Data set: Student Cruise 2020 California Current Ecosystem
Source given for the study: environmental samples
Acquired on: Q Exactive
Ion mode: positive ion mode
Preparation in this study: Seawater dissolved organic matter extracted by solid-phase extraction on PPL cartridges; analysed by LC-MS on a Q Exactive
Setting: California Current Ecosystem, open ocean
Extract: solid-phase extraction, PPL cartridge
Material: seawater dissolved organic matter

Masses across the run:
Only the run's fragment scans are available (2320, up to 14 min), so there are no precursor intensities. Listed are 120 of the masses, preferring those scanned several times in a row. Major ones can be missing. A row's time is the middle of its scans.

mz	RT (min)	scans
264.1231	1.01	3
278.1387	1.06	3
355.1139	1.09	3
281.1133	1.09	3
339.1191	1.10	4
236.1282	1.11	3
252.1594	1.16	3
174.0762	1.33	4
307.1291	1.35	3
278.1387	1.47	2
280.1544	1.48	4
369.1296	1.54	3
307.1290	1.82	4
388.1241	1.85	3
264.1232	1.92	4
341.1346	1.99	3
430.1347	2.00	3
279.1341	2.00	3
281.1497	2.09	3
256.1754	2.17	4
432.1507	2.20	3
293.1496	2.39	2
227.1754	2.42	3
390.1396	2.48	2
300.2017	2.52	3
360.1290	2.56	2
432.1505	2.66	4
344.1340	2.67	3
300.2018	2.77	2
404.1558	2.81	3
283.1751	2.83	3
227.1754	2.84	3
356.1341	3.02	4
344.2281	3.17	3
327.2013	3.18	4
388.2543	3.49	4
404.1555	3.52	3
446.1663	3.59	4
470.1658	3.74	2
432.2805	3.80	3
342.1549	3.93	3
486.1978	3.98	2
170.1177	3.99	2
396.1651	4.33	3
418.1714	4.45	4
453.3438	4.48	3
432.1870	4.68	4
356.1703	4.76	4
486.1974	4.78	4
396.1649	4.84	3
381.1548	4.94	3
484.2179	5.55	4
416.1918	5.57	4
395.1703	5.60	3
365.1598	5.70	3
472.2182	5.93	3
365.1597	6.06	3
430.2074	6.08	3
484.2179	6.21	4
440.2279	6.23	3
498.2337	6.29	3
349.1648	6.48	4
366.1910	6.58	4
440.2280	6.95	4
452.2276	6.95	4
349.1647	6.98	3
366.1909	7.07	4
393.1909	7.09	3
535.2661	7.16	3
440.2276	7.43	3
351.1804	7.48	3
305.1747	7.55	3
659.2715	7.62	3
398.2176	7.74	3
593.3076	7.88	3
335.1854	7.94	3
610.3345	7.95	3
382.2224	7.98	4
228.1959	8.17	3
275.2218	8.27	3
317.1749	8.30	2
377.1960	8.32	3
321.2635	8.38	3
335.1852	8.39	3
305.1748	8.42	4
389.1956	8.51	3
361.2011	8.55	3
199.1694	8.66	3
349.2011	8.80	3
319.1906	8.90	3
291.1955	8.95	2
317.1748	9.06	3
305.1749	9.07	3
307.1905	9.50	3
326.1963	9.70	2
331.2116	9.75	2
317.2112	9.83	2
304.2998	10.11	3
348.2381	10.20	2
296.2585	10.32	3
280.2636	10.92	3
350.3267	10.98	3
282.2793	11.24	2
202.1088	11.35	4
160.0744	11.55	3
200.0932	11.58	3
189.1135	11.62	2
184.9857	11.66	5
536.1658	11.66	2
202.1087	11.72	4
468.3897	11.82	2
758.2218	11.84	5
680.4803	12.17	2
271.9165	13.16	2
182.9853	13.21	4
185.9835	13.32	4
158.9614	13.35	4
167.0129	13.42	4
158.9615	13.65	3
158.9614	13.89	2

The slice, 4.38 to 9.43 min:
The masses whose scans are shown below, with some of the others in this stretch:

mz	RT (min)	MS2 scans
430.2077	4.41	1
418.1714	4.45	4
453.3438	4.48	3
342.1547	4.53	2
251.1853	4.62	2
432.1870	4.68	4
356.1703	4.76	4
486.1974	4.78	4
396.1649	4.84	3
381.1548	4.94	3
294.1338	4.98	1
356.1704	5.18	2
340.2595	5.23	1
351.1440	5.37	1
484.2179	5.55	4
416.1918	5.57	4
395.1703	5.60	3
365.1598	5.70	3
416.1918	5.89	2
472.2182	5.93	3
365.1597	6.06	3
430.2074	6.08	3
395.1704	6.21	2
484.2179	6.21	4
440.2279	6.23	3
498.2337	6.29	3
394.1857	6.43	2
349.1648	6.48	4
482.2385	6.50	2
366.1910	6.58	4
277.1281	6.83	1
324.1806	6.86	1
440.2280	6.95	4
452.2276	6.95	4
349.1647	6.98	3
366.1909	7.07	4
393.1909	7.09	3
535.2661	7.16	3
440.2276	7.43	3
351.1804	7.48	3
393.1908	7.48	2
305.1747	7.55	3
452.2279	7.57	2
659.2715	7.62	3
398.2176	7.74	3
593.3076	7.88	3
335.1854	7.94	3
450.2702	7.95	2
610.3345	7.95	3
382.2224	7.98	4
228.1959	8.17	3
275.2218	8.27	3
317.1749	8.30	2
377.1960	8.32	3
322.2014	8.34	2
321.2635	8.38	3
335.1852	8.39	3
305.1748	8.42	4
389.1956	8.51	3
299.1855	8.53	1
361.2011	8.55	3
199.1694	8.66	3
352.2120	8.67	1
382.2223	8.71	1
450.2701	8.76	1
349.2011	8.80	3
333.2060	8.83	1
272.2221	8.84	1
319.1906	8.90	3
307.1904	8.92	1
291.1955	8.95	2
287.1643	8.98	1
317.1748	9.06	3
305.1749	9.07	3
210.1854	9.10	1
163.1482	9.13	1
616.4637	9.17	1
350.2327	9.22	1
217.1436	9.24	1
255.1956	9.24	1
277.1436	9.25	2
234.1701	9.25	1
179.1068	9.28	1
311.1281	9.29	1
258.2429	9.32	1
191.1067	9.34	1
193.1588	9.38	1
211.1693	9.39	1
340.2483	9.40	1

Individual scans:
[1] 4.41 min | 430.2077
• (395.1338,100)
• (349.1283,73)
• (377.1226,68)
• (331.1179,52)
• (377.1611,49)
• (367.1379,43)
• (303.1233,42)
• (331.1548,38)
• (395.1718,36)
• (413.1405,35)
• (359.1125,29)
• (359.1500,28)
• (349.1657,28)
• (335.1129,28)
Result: C20H32NO9+; most likely C20H28O9 as [M+NH4]+. No structure assigned.

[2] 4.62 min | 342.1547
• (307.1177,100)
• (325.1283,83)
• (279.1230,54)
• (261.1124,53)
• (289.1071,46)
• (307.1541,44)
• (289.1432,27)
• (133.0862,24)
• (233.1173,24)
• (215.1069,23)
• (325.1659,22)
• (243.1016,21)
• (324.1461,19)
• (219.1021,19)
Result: C16H24NO7+; most likely C16H20O7 as [M+NH4]+. No structure assigned. Confidence 0.97.
Fragment ions: 133.0862 = C6H13O3+; 215.1069 = C14H15O2+; 219.1021 = C13H15O3+; 233.1173 = C14H17O3+; 243.1016 = C15H15O3+; 261.1124 = C15H17O4+; 279.1230 = C15H19O5+ (loss of CH5NO2); 324.1461 = C16H22NO6+ (loss of H2O)

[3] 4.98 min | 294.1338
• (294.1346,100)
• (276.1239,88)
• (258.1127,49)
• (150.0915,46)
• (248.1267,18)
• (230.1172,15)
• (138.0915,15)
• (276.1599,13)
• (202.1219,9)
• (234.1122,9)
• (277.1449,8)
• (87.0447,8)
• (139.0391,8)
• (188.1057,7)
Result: C15H20NO5+; most likely C15H19NO5 as [M+H]+. No structure assigned. Confidence 0.81.
Fragment ions: 87.0447 = C4H7O2+; 138.0915 = C8H12NO+; 139.0391 = C7H7O3+; 150.0915 = C9H12NO+; 258.1127 = C15H16NO3+ (loss of 2 H2O); 276.1239 = C15H18NO4+ (loss of H2O); 294.1346 = C15H20NO5+ (precursor)

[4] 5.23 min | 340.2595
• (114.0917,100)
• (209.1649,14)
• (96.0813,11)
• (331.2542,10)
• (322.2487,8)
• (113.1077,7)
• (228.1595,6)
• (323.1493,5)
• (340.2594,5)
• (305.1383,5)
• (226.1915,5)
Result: C18H34N3O3+; most likely C18H33N3O3 as [M+H]+. No structure assigned. Confidence 0.89.
Fragment ions: 96.0813 = C6H10N+; 113.1077 = C6H13N2+; 114.0917 = C6H12NO+; 209.1649 = C12H21N2O+; 226.1915 = C12H24N3O+; 228.1595 = C12H22NO3+; 340.2594 = C18H34N3O3+ (precursor)
Ranked candidates for C18H33N3O3 [M+H]+: O=C1CCCCCNC(=O)CCCCCNC(=O)CCCCCN1 (0.25); none of these (0.75)

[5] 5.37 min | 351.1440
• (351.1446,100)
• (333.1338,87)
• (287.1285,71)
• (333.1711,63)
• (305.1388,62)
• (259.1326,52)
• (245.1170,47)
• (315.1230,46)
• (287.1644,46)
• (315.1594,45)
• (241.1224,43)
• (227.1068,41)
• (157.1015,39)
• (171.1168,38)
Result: C18H23O7+; most likely C18H22O7 as [M+H]+. No structure assigned. Confidence 0.88.
Fragment ions: 157.1015 = C12H13+; 171.1168 = C13H15+; 227.1068 = C15H15O2+; 241.1224 = C16H17O2+; 287.1285 = C17H19O4+ (loss of CH2O2 + H2O); 305.1388 = C17H21O5+ (loss of CH2O2); 315.1230 = C18H19O5+ (loss of 2 H2O); 333.1338 = C18H21O6+ (loss of H2O); 351.1446 = C18H23O7+ (precursor)

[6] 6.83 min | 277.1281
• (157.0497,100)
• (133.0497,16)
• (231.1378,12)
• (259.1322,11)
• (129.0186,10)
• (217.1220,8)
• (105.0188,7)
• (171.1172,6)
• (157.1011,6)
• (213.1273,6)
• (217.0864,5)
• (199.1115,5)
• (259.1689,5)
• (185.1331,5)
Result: [M+H]+ of C12H20O7; best candidate, uncertain: Triethyl citrate, CCOC(=O)CC(O)(CC(=O)OCC)C(=O)OCC. Confidence 0.62.
Fragment ions: 105.0188 = C3H5O4+; 129.0186 = C5H5O4+; 133.0497 = C5H9O4+; 157.0497 = C7H9O4+
Ranked candidates for C12H20O7 [M+H]+: Triethyl citrate, CCOC(=O)CC(O)(CC(=O)OCC)C(=O)OCC (0.62); none of these (0.38)

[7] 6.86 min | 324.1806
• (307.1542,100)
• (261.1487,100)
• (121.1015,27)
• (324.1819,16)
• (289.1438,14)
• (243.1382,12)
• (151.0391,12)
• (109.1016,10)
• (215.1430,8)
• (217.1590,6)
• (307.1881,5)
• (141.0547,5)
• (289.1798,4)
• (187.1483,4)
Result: C17H26NO5+; most likely C17H22O5 as [M+NH4]+. No structure assigned. Confidence 0.99.
Fragment ions: 109.1016 = C8H13+; 121.1015 = C9H13+; 141.0547 = C7H9O3+; 151.0391 = C8H7O3+; 187.1483 = C14H19+; 215.1430 = C15H19O+; 217.1590 = C15H21O+; 243.1382 = C16H19O2+; 261.1487 = C16H21O3+ (loss of CH5NO2); 289.1438 = C17H21O4+ (loss of H2O + NH3); 324.1819 = C17H26NO5+ (precursor)

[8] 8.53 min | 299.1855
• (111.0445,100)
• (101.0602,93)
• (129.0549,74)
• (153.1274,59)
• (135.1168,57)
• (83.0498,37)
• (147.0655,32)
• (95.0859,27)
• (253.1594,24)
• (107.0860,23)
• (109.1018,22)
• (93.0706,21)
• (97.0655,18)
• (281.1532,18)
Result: Ion formula C16H27O5+; adduct and structure open. Confidence 1.00.
Fragment ions: 83.0498 = C5H7O+; 93.0706 = C7H9+; 95.0859 = C7H11+; 97.0655 = C6H9O+; 101.0602 = C5H9O2+; 107.0860 = C8H11+; 109.1018 = C8H13+; 111.0445 = C6H7O2+; 129.0549 = C6H9O3+; 135.1168 = C10H15+; 147.0655 = C6H11O4+; 153.1274 = C10H17O+

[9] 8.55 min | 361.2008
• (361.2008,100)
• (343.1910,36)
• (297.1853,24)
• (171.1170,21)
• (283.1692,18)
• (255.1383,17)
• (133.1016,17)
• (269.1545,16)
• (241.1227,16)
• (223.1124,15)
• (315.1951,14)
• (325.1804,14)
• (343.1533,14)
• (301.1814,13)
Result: Ion formula C21H29O5+; adduct and structure open. Confidence 1.00.
Fragment ions: 133.1016 = C10H13+; 171.1170 = C13H15+; 241.1227 = C16H17O2+; 255.1383 = C17H19O2+; 269.1545 = C18H21O2+ (loss of C3H8O3); 297.1853 = C20H25O2+ (loss of CH2O2 + H2O); 301.1814 = C19H25O3+ (loss of C2H4O2); 325.1804 = C21H25O3+ (loss of 2 H2O); 343.1910 = C21H27O4+ (loss of H2O); 361.2008 = C21H29O5+ (precursor)

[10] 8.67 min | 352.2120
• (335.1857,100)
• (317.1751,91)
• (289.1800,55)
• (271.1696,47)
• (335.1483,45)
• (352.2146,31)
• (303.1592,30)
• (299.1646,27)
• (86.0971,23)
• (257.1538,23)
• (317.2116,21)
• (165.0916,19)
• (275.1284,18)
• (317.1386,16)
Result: Ion formula C19H30NO5+; adduct and structure open. Confidence 1.00.
Fragment ions: 165.0916 = C10H13O2+; 257.1538 = C17H21O2+; 271.1696 = C18H23O2+; 275.1284 = C16H19O4+; 289.1800 = C18H25O3+ (loss of CH5NO2); 299.1646 = C19H23O3+ (loss of 2 H2O + NH3); 317.1751 = C19H25O4+ (loss of H2O + NH3); 335.1857 = C19H27O5+ (loss of NH3); 352.2146 = C19H30NO5+ (precursor)

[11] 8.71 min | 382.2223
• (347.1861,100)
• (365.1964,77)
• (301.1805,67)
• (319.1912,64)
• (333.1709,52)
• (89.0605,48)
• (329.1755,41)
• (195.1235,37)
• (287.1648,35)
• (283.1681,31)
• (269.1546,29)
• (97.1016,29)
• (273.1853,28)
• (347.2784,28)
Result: C20H32NO6+; most likely C20H28O6 as [M+NH4]+. No structure assigned. Confidence 0.96.
Fragment ions: 89.0605 = C4H9O2+; 97.1016 = C7H13+; 195.1235 = C8H19O5+; 269.1546 = C18H21O2+; 273.1853 = C18H25O2+; 287.1648 = C18H23O3+; 301.1805 = C19H25O3+; 319.1912 = C19H27O4+ (loss of CH5NO2); 329.1755 = C20H25O4+ (loss of 2 H2O + NH3); 333.1709 = C19H25O5+; 347.1861 = C20H27O5+ (loss of H2O + NH3); 365.1964 = C20H29O6+ (loss of NH3)

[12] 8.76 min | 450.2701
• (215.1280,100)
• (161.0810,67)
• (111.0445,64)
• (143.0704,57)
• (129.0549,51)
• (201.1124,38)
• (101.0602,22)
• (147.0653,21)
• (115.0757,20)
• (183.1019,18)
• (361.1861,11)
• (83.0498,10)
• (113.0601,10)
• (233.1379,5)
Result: C21H40NO9+; most likely C21H36O9 as [M+NH4]+. No structure assigned. Confidence 0.98.
Fragment ions: 83.0498 = C5H7O+; 101.0602 = C5H9O2+; 111.0445 = C6H7O2+; 113.0601 = C6H9O2+; 115.0757 = C6H11O2+; 129.0549 = C6H9O3+; 143.0704 = C7H11O3+; 147.0653 = C6H11O4+; 161.0810 = C7H13O4+; 183.1019 = C10H15O3+; 201.1124 = C10H17O4+; 215.1280 = C11H19O4+; 361.1861 = C17H29O8+ (loss of C4H11NO)

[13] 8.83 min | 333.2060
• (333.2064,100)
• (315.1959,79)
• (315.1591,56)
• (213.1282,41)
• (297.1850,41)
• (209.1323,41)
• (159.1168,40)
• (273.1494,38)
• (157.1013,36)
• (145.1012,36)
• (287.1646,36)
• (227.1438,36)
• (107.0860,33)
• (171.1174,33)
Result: Ion formula C20H29O4+; adduct and structure open. Confidence 0.99.
Fragment ions: 107.0860 = C8H11+; 145.1012 = C11H13+; 157.1013 = C12H13+; 159.1168 = C12H15+; 171.1174 = C13H15+; 213.1282 = C15H17O+; 227.1438 = C16H19O+; 273.1494 = C17H21O3+ (loss of C3H8O); 287.1646 = C18H23O3+ (loss of C2H6O); 315.1959 = C20H27O3+ (loss of H2O); 333.2064 = C20H29O4+ (precursor)

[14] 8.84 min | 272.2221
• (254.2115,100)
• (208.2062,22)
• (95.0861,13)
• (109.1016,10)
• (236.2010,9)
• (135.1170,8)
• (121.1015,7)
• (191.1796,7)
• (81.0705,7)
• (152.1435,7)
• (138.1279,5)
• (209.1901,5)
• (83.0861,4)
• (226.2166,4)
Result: C15H30NO3+; most likely C15H29NO3 as [M+H]+. No structure assigned. Confidence 0.98.
Fragment ions: 81.0705 = C6H9+; 83.0861 = C6H11+; 95.0861 = C7H11+; 109.1016 = C8H13+; 121.1015 = C9H13+; 135.1170 = C10H15+; 138.1279 = C9H16N+; 152.1435 = C10H18N+; 191.1796 = C14H23+; 208.2062 = C14H26N+ (loss of CH2O2 + H2O); 209.1901 = C14H25O+ (loss of CH5NO2); 226.2166 = C14H28NO+ (loss of CH2O2); 236.2010 = C15H26NO+ (loss of 2 H2O); 254.2115 = C15H28NO2+ (loss of H2O)
Ranked candidates for C15H29NO3 [M+H]+: 15-amino-15-oxopentadecanoic acid, NC(=O)CCCCCCCCCCCCCC(=O)O (in silico) (0.16); none of these (0.84)

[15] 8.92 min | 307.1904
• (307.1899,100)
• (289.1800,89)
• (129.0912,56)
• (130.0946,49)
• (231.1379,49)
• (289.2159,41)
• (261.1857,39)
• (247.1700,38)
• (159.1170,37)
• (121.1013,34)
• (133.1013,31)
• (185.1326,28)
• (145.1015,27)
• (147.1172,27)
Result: Ion formula C18H27O4+; adduct and structure open. Confidence 1.00.
Fragment ions: 121.1013 = C9H13+; 129.0912 = C7H13O2+; 133.1013 = C10H13+; 145.1015 = C11H13+; 147.1172 = C11H15+; 159.1170 = C12H15+; 185.1326 = C14H17+; 231.1379 = C15H19O2+ (loss of C3H8O2); 247.1700 = C16H23O2+ (loss of C2H4O2); 261.1857 = C17H25O2+ (loss of CH2O2); 289.1800 = C18H25O3+ (loss of H2O); 307.1899 = C18H27O4+ (precursor)

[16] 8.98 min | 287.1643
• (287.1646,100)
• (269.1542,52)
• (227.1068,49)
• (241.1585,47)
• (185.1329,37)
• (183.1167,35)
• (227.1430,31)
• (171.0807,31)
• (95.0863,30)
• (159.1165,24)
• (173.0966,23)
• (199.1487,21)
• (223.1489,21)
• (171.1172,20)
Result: Ion formula C18H23O3+; adduct and structure open. Confidence 1.00.
Fragment ions: 95.0863 = C7H11+; 159.1165 = C12H15+; 171.0807 = C12H11O+; 171.1172 = C13H15+; 173.0966 = C12H13O+; 183.1167 = C14H15+; 185.1329 = C14H17+; 199.1487 = C15H19+ (loss of C3H4O3); 223.1489 = C17H19+ (loss of CH2O2 + H2O); 227.1068 = C15H15O2+ (loss of C3H8O); 227.1430 = C16H19O+ (loss of C2H4O2); 269.1542 = C18H21O2+ (loss of H2O); 287.1646 = C18H23O3+ (precursor)

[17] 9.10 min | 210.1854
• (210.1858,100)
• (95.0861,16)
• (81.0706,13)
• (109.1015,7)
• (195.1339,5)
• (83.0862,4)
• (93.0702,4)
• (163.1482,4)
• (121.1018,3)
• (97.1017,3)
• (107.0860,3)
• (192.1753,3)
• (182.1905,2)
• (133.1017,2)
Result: Ion formula C13H24NO+; adduct and structure open. Confidence 1.00.
Fragment ions: 81.0706 = C6H9+; 83.0862 = C6H11+; 93.0702 = C7H9+; 95.0861 = C7H11+; 97.1017 = C7H13+; 107.0860 = C8H11+; 109.1015 = C8H13+; 121.1018 = C9H13+ (loss of C4H11NO); 133.1017 = C10H13+; 163.1482 = C12H19+ (loss of CH5NO); 182.1905 = C12H24N+ (loss of CO); 192.1753 = C13H22N+ (loss of H2O); 210.1858 = C13H24NO+ (precursor)

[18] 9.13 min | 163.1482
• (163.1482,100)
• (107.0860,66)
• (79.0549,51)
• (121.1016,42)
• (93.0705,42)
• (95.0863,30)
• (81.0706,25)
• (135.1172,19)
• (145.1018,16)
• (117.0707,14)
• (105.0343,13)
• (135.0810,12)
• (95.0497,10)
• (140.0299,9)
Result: Ion formula C12H19+; adduct and structure open. Confidence 1.00.
Fragment ions: 79.0549 = C6H7+ (loss of C6H12); 81.0706 = C6H9+ (loss of C6H10); 93.0705 = C7H9+ (loss of C5H10); 95.0863 = C7H11+ (loss of C5H8); 107.0860 = C8H11+ (loss of C4H8); 121.1016 = C9H13+ (loss of C3H6); 135.1172 = C10H15+ (loss of C2H4); 163.1482 = C12H19+ (precursor)

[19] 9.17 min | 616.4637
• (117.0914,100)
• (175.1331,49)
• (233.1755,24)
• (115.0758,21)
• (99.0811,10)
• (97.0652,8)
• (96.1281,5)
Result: PPG (10), CC(O)COC(C)COC(C)COC(C)COC(C)COC(C)COC(C)COC(C)COC(C)COC(C)CO or a close isomer (C30H62O11, [M+NH4]+). Confidence 0.94.
Fragment ions: 97.0652 = C6H9O+; 99.0811 = C6H11O+; 115.0758 = C6H11O2+; 117.0914 = C6H13O2+; 175.1331 = C9H19O3+; 233.1755 = C12H25O4+
Ranked candidates for C30H62O11 [M+NH4]+: PPG (10), CC(O)COC(C)COC(C)COC(C)COC(C)COC(C)COC(C)COC(C)COC(C)COC(C)CO (0.48); CC(O)COC(C)COC(C)COC(C)COC(C)COCC(C)OCC(C)OCC(C)OCC(C)OCC(C)O (0.10); none of these (0.42)

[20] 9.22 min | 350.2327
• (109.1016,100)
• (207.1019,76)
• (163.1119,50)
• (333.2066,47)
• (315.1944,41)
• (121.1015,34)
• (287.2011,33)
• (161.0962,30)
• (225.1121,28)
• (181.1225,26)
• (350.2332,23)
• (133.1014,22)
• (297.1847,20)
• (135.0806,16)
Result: C20H32NO4+; most likely C20H28O4 as [M+NH4]+. No structure assigned. Confidence 0.99.
Fragment ions: 109.1016 = C8H13+; 121.1015 = C9H13+; 133.1014 = C10H13+; 135.0806 = C9H11O+; 161.0962 = C11H13O+; 163.1119 = C11H15O+; 181.1225 = C11H17O2+; 207.1019 = C12H15O3+; 225.1121 = C12H17O4+; 287.2011 = C19H27O2+ (loss of CH5NO2); 333.2066 = C20H29O4+ (loss of NH3); 350.2332 = C20H32NO4+ (precursor)

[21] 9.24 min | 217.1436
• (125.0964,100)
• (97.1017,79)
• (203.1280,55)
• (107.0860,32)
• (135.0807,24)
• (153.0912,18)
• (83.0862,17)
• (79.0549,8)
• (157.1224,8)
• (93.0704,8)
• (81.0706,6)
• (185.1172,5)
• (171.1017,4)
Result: Likely Dimethyl azelate, COC(=O)CCCCCCCC(=O)OC (C11H20O4, [M+H]+). Confidence 0.71. Likely class: Fatty Acyls.
Fragment ions: 79.0549 = C6H7+; 81.0706 = C6H9+; 83.0862 = C6H11+; 93.0704 = C7H9+; 97.1017 = C7H13+; 107.0860 = C8H11+; 125.0964 = C8H13O+ (loss of C3H8O3); 135.0807 = C9H11O+; 153.0912 = C9H13O2+; 157.1224 = C9H17O2+ (*CCCCCCCC(=O)OC); 171.1017 = C9H15O3+ (loss of C2H6O); 185.1172 = C10H17O3+ (loss of CH4O); 203.1280 = C10H19O4+ (loss of CH2)
Ranked candidates for C11H20O4 [M+H]+: Dimethyl azelate, COC(=O)CCCCCCCC(=O)OC (0.71); 10-Methoxy-10-oxodecanoic acid, COC(=O)CCCCCCCCC(=O)O (0.04); none of these (0.25)

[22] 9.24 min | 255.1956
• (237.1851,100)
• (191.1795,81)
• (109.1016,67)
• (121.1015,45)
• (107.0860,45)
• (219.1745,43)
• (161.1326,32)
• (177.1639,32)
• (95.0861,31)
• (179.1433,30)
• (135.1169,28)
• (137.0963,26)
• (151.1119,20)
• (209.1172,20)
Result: Ion formula C15H27O3+; adduct and structure open. Confidence 1.00.
Fragment ions: 95.0861 = C7H11+; 107.0860 = C8H11+; 109.1016 = C8H13+; 121.1015 = C9H13+; 135.1169 = C10H15+; 137.0963 = C9H13O+; 151.1119 = C10H15O+; 161.1326 = C12H17+; 177.1639 = C13H21+ (loss of C2H6O3); 179.1433 = C12H19O+ (loss of C3H8O2); 191.1795 = C14H23+ (loss of CH2O2 + H2O); 219.1745 = C15H23O+ (loss of 2 H2O); 237.1851 = C15H25O2+ (loss of H2O)

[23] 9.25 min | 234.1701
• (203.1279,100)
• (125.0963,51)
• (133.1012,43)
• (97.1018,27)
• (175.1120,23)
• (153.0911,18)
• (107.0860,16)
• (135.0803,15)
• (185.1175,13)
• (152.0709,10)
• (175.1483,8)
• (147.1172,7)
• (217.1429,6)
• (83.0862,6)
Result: Elutes with scan 21, and the two masses fit one molecule, C11H20O4, as [M+H]+ there and [M+NH4]+ here. The ion is then C11H24NO4+.
Fragment ions: 83.0862 = C6H11+; 97.1018 = C7H13+; 107.0860 = C8H11+; 125.0963 = C8H13O+; 133.1012 = C10H13+; 135.0803 = C9H11O+; 153.0911 = C9H13O2+; 185.1175 = C10H17O3+; 203.1279 = C10H19O4+ (loss of CH5N)
Ranked candidates for C11H20O4 [M+NH4]+: Dimethyl azelate, COC(=O)CCCCCCCC(=O)OC (0.51); 10-Methoxy-10-oxodecanoic acid, COC(=O)CCCCCCCCC(=O)O (0.06); none of these (0.43)

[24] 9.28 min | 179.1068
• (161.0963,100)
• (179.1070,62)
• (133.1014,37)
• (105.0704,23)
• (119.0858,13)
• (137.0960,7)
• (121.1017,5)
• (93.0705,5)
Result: Ion formula C11H15O2+; adduct and structure open. Confidence 1.00.
Fragment ions: 93.0705 = C7H9+ (loss of C4H6O2); 105.0704 = C8H9+ (loss of C3H6O2); 119.0858 = C9H11+ (loss of C2H4O2); 121.1017 = C9H13+ (loss of C2H2O2); 133.1014 = C10H13+ (loss of CH2O2); 137.0960 = C9H13O+ (loss of C2H2O); 161.0963 = C11H13O+ (loss of H2O); 179.1070 = C11H15O2+ (precursor)

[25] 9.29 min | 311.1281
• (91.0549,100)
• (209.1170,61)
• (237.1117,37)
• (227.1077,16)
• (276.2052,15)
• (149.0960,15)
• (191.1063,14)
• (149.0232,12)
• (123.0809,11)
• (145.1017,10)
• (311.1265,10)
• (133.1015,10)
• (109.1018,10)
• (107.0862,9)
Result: Ion formula C19H19O4+; adduct and structure open. Confidence 0.91.
Fragment ions: 91.0549 = C7H7+; 107.0862 = C8H11+; 109.1018 = C8H13+; 123.0809 = C8H11O+; 133.1015 = C10H13+; 145.1017 = C11H13+; 149.0232 = C8H5O3+; 149.0960 = C10H13O+; 227.1077 = C15H15O2+ (loss of C4H4O2); 311.1265 = C19H19O4+ (precursor)

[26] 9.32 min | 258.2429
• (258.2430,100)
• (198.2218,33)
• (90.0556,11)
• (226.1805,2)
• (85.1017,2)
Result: C15H32NO2+; most likely C15H31NO2 as [M+H]+. No structure assigned. Confidence 0.99. Likely class: Carboxylic acids and derivatives.
Fragment ions: 85.1017 = C6H13+; 90.0556 = C3H8NO2+; 198.2218 = C13H28N+ (loss of C2H4O2); 258.2430 = C15H32NO2+ (precursor)
Ranked candidates for C15H31NO2 [M+H]+: 3-(dodecylamino)propanoic acid, CCCCCCCCCCCCNCCC(=O)O (0.23); none of these (0.77)

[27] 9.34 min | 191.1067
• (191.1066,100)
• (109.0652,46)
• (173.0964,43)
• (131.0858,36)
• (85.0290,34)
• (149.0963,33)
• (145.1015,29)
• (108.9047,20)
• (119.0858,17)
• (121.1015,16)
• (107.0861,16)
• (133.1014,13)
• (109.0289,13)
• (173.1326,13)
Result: Ion formula C12H15O2+; adduct and structure open. Confidence 1.00.
Fragment ions: 85.0290 = C4H5O2+; 107.0861 = C8H11+ (loss of C4H4O2); 109.0289 = C6H5O2+ (loss of C6H10); 109.0652 = C7H9O+ (loss of C5H6O); 119.0858 = C9H11+ (loss of C3H4O2); 121.1015 = C9H13+ (loss of C3H2O2); 131.0858 = C10H11+ (loss of C2H4O2); 133.1014 = C10H13+ (loss of C2H2O2); 145.1015 = C11H13+ (loss of CH2O2); 149.0963 = C10H13O+ (loss of C2H2O); 173.0964 = C12H13O+ (loss of H2O); 191.1066 = C12H15O2+ (precursor)

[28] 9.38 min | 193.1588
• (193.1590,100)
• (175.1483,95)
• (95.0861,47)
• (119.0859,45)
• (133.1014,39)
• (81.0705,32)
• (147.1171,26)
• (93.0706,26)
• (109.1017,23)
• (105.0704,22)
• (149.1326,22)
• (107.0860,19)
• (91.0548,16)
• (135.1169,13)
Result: Level 3: related to the [M+H-2H2O]+ ion of 12-Hydroxy lauric acid, O=C(O)CCCCCCCCCCCO, with +C (+12.0000 Da). (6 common, 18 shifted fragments) That gives C13H21O+. The formula is firmer than the structure.
Fragment ions: 81.0705 = C6H9+; 91.0548 = C7H7+; 93.0706 = C7H9+; 95.0861 = C7H11+ (loss of C6H10O); 105.0704 = C8H9+ (loss of C5H12O); 107.0860 = C8H11+ (loss of C5H10O); 109.1017 = C8H13+ (loss of C5H8O); 119.0859 = C9H11+ (loss of C4H10O); 133.1014 = C10H13+ (loss of C3H8O); 135.1169 = C10H15+ (loss of C3H6O); 147.1171 = C11H15+ (loss of C2H6O); 149.1326 = C11H17+ (loss of C2H4O); 175.1483 = C13H19+ (loss of H2O); 193.1590 = C13H21O+ (precursor)

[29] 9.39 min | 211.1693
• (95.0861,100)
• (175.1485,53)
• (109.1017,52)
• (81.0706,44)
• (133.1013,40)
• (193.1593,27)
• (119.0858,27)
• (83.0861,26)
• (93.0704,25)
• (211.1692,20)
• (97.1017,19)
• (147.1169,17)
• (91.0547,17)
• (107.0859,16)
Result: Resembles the [M+H-H2O]+ spectrum of 3-hydroxylauric acid (CCCCCCCCCC(O)CC(=O)O, m/z 199.1693); the precursor differs by +C. (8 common, 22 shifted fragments) Ion formula C13H23O2+. The link is tentative.
Fragment ions: 81.0706 = C6H9+; 83.0861 = C6H11+; 91.0547 = C7H7+; 93.0704 = C7H9+; 95.0861 = C7H11+; 97.1017 = C7H13+; 107.0859 = C8H11+; 109.1017 = C8H13+; 133.1013 = C10H13+; 147.1169 = C11H15+; 175.1485 = C13H19+ (loss of 2 H2O); 193.1593 = C13H21O+ (loss of H2O); 211.1692 = C13H23O2+ (precursor)

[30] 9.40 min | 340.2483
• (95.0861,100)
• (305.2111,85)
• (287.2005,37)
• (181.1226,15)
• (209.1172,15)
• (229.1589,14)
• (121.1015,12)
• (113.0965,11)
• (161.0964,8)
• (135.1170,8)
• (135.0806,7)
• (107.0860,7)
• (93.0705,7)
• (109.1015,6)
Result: C19H34NO4+; most likely C19H30O4 as [M+NH4]+. No structure assigned. Confidence 0.97.
Fragment ions: 93.0705 = C7H9+; 95.0861 = C7H11+; 107.0860 = C8H11+; 109.1015 = C8H13+; 113.0965 = C7H13O+; 121.1015 = C9H13+; 135.0806 = C9H11O+; 135.1170 = C10H15+; 161.0964 = C11H13O+; 181.1226 = C11H17O2+; 209.1172 = C12H17O3+; 229.1589 = C16H21O+

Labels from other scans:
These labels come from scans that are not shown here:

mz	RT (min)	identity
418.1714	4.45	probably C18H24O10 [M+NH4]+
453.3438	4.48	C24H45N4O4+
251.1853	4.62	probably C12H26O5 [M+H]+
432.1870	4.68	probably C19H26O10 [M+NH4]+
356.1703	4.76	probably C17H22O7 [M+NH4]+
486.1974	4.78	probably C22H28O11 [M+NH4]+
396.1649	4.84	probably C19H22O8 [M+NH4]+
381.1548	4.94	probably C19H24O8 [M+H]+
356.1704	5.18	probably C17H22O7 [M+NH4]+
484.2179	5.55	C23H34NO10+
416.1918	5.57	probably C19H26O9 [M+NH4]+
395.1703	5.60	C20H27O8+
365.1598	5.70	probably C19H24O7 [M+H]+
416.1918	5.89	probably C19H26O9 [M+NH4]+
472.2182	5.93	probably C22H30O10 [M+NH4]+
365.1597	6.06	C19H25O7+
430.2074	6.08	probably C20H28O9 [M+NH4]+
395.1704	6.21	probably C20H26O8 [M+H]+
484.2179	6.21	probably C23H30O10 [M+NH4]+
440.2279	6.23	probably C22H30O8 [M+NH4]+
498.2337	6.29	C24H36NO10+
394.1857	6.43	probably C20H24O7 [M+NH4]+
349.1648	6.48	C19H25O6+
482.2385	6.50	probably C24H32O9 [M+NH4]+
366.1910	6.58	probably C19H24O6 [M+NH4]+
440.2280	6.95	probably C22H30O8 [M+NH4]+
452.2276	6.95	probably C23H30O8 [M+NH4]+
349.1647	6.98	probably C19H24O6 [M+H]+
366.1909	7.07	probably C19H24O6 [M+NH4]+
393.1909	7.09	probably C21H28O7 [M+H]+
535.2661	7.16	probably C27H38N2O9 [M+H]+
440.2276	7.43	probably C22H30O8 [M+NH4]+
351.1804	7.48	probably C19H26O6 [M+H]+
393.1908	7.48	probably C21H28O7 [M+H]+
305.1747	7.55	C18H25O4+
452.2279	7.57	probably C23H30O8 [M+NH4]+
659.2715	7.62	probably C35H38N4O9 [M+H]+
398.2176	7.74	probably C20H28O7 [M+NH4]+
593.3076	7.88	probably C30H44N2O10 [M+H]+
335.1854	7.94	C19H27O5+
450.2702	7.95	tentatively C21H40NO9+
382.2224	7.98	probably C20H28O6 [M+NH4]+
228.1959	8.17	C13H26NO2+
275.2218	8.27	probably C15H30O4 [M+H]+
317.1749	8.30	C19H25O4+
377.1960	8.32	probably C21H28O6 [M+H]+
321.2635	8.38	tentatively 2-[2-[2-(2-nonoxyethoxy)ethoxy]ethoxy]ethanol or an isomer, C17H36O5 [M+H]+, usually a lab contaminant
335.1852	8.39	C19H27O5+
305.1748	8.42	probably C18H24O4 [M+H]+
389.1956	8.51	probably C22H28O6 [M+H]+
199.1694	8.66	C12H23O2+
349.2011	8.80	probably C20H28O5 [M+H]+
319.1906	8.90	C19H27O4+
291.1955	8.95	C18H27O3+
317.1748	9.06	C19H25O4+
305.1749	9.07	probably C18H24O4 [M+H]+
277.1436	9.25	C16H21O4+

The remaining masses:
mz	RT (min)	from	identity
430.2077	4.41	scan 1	probably C20H28O9 [M+NH4]+
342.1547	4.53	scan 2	probably C16H20O7 [M+NH4]+
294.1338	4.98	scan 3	probably C15H19NO5 [M+H]+
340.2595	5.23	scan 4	probably C18H33N3O3 [M+H]+
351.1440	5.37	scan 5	probably C18H22O7 [M+H]+
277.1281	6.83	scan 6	tentatively Triethyl citrate, C12H20O7 [M+H]+, usually a lab contaminant
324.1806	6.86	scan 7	probably C17H22O5 [M+NH4]+
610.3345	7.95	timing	probably [M+NH4]+ of the molecule that gives 593.3076 (C30H44N2O10)
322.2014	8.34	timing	probably [M+NH4]+ of the molecule that gives 305.1748 (C18H24O4)
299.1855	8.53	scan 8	C16H27O5+
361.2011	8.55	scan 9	C21H29O5+
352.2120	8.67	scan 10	C19H30NO5+
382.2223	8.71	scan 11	probably C20H28O6 [M+NH4]+
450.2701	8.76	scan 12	probably C21H36O9 [M+NH4]+
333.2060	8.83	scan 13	C20H29O4+
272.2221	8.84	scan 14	probably C15H29NO3 [M+H]+
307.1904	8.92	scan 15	C18H27O4+
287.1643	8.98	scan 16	C18H23O3+
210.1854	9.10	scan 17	C13H24NO+
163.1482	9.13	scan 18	C12H19+
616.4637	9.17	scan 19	PPG (10) or an isomer, C30H62O11 [M+NH4]+, usually a lab contaminant
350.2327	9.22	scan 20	probably C20H28O4 [M+NH4]+
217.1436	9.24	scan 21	likely Dimethyl azelate, C11H20O4 [M+H]+
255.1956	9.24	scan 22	C15H27O3+
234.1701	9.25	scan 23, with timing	probably [M+NH4]+ of the molecule that gives 217.1436 (likely Dimethyl azelate)
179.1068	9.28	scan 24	C11H15O2+
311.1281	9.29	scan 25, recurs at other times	C19H19O4+ (perhaps background, or a peak's tail)
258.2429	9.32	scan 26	probably C15H31NO2 [M+H]+
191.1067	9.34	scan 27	C12H15O2+
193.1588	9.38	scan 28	C13H21O+
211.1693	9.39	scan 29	C13H23O2+
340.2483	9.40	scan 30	probably C19H30O4 [M+NH4]+

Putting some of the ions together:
- At 7.88 min, 2 masses probably come from one molecule, C30H44N2O10: 593.3076 [M+H]+ and 610.3345 [M+NH4]+.
- At 8.42 min, 2 masses probably come from one molecule, C18H24O4: 305.1748 [M+H]+ and 322.2014 [M+NH4]+.
- At 9.24 min, 2 masses probably come from one molecule, likely Dimethyl azelate (C11H20O4): 217.1436 [M+H]+ and 234.1701 [M+NH4]+.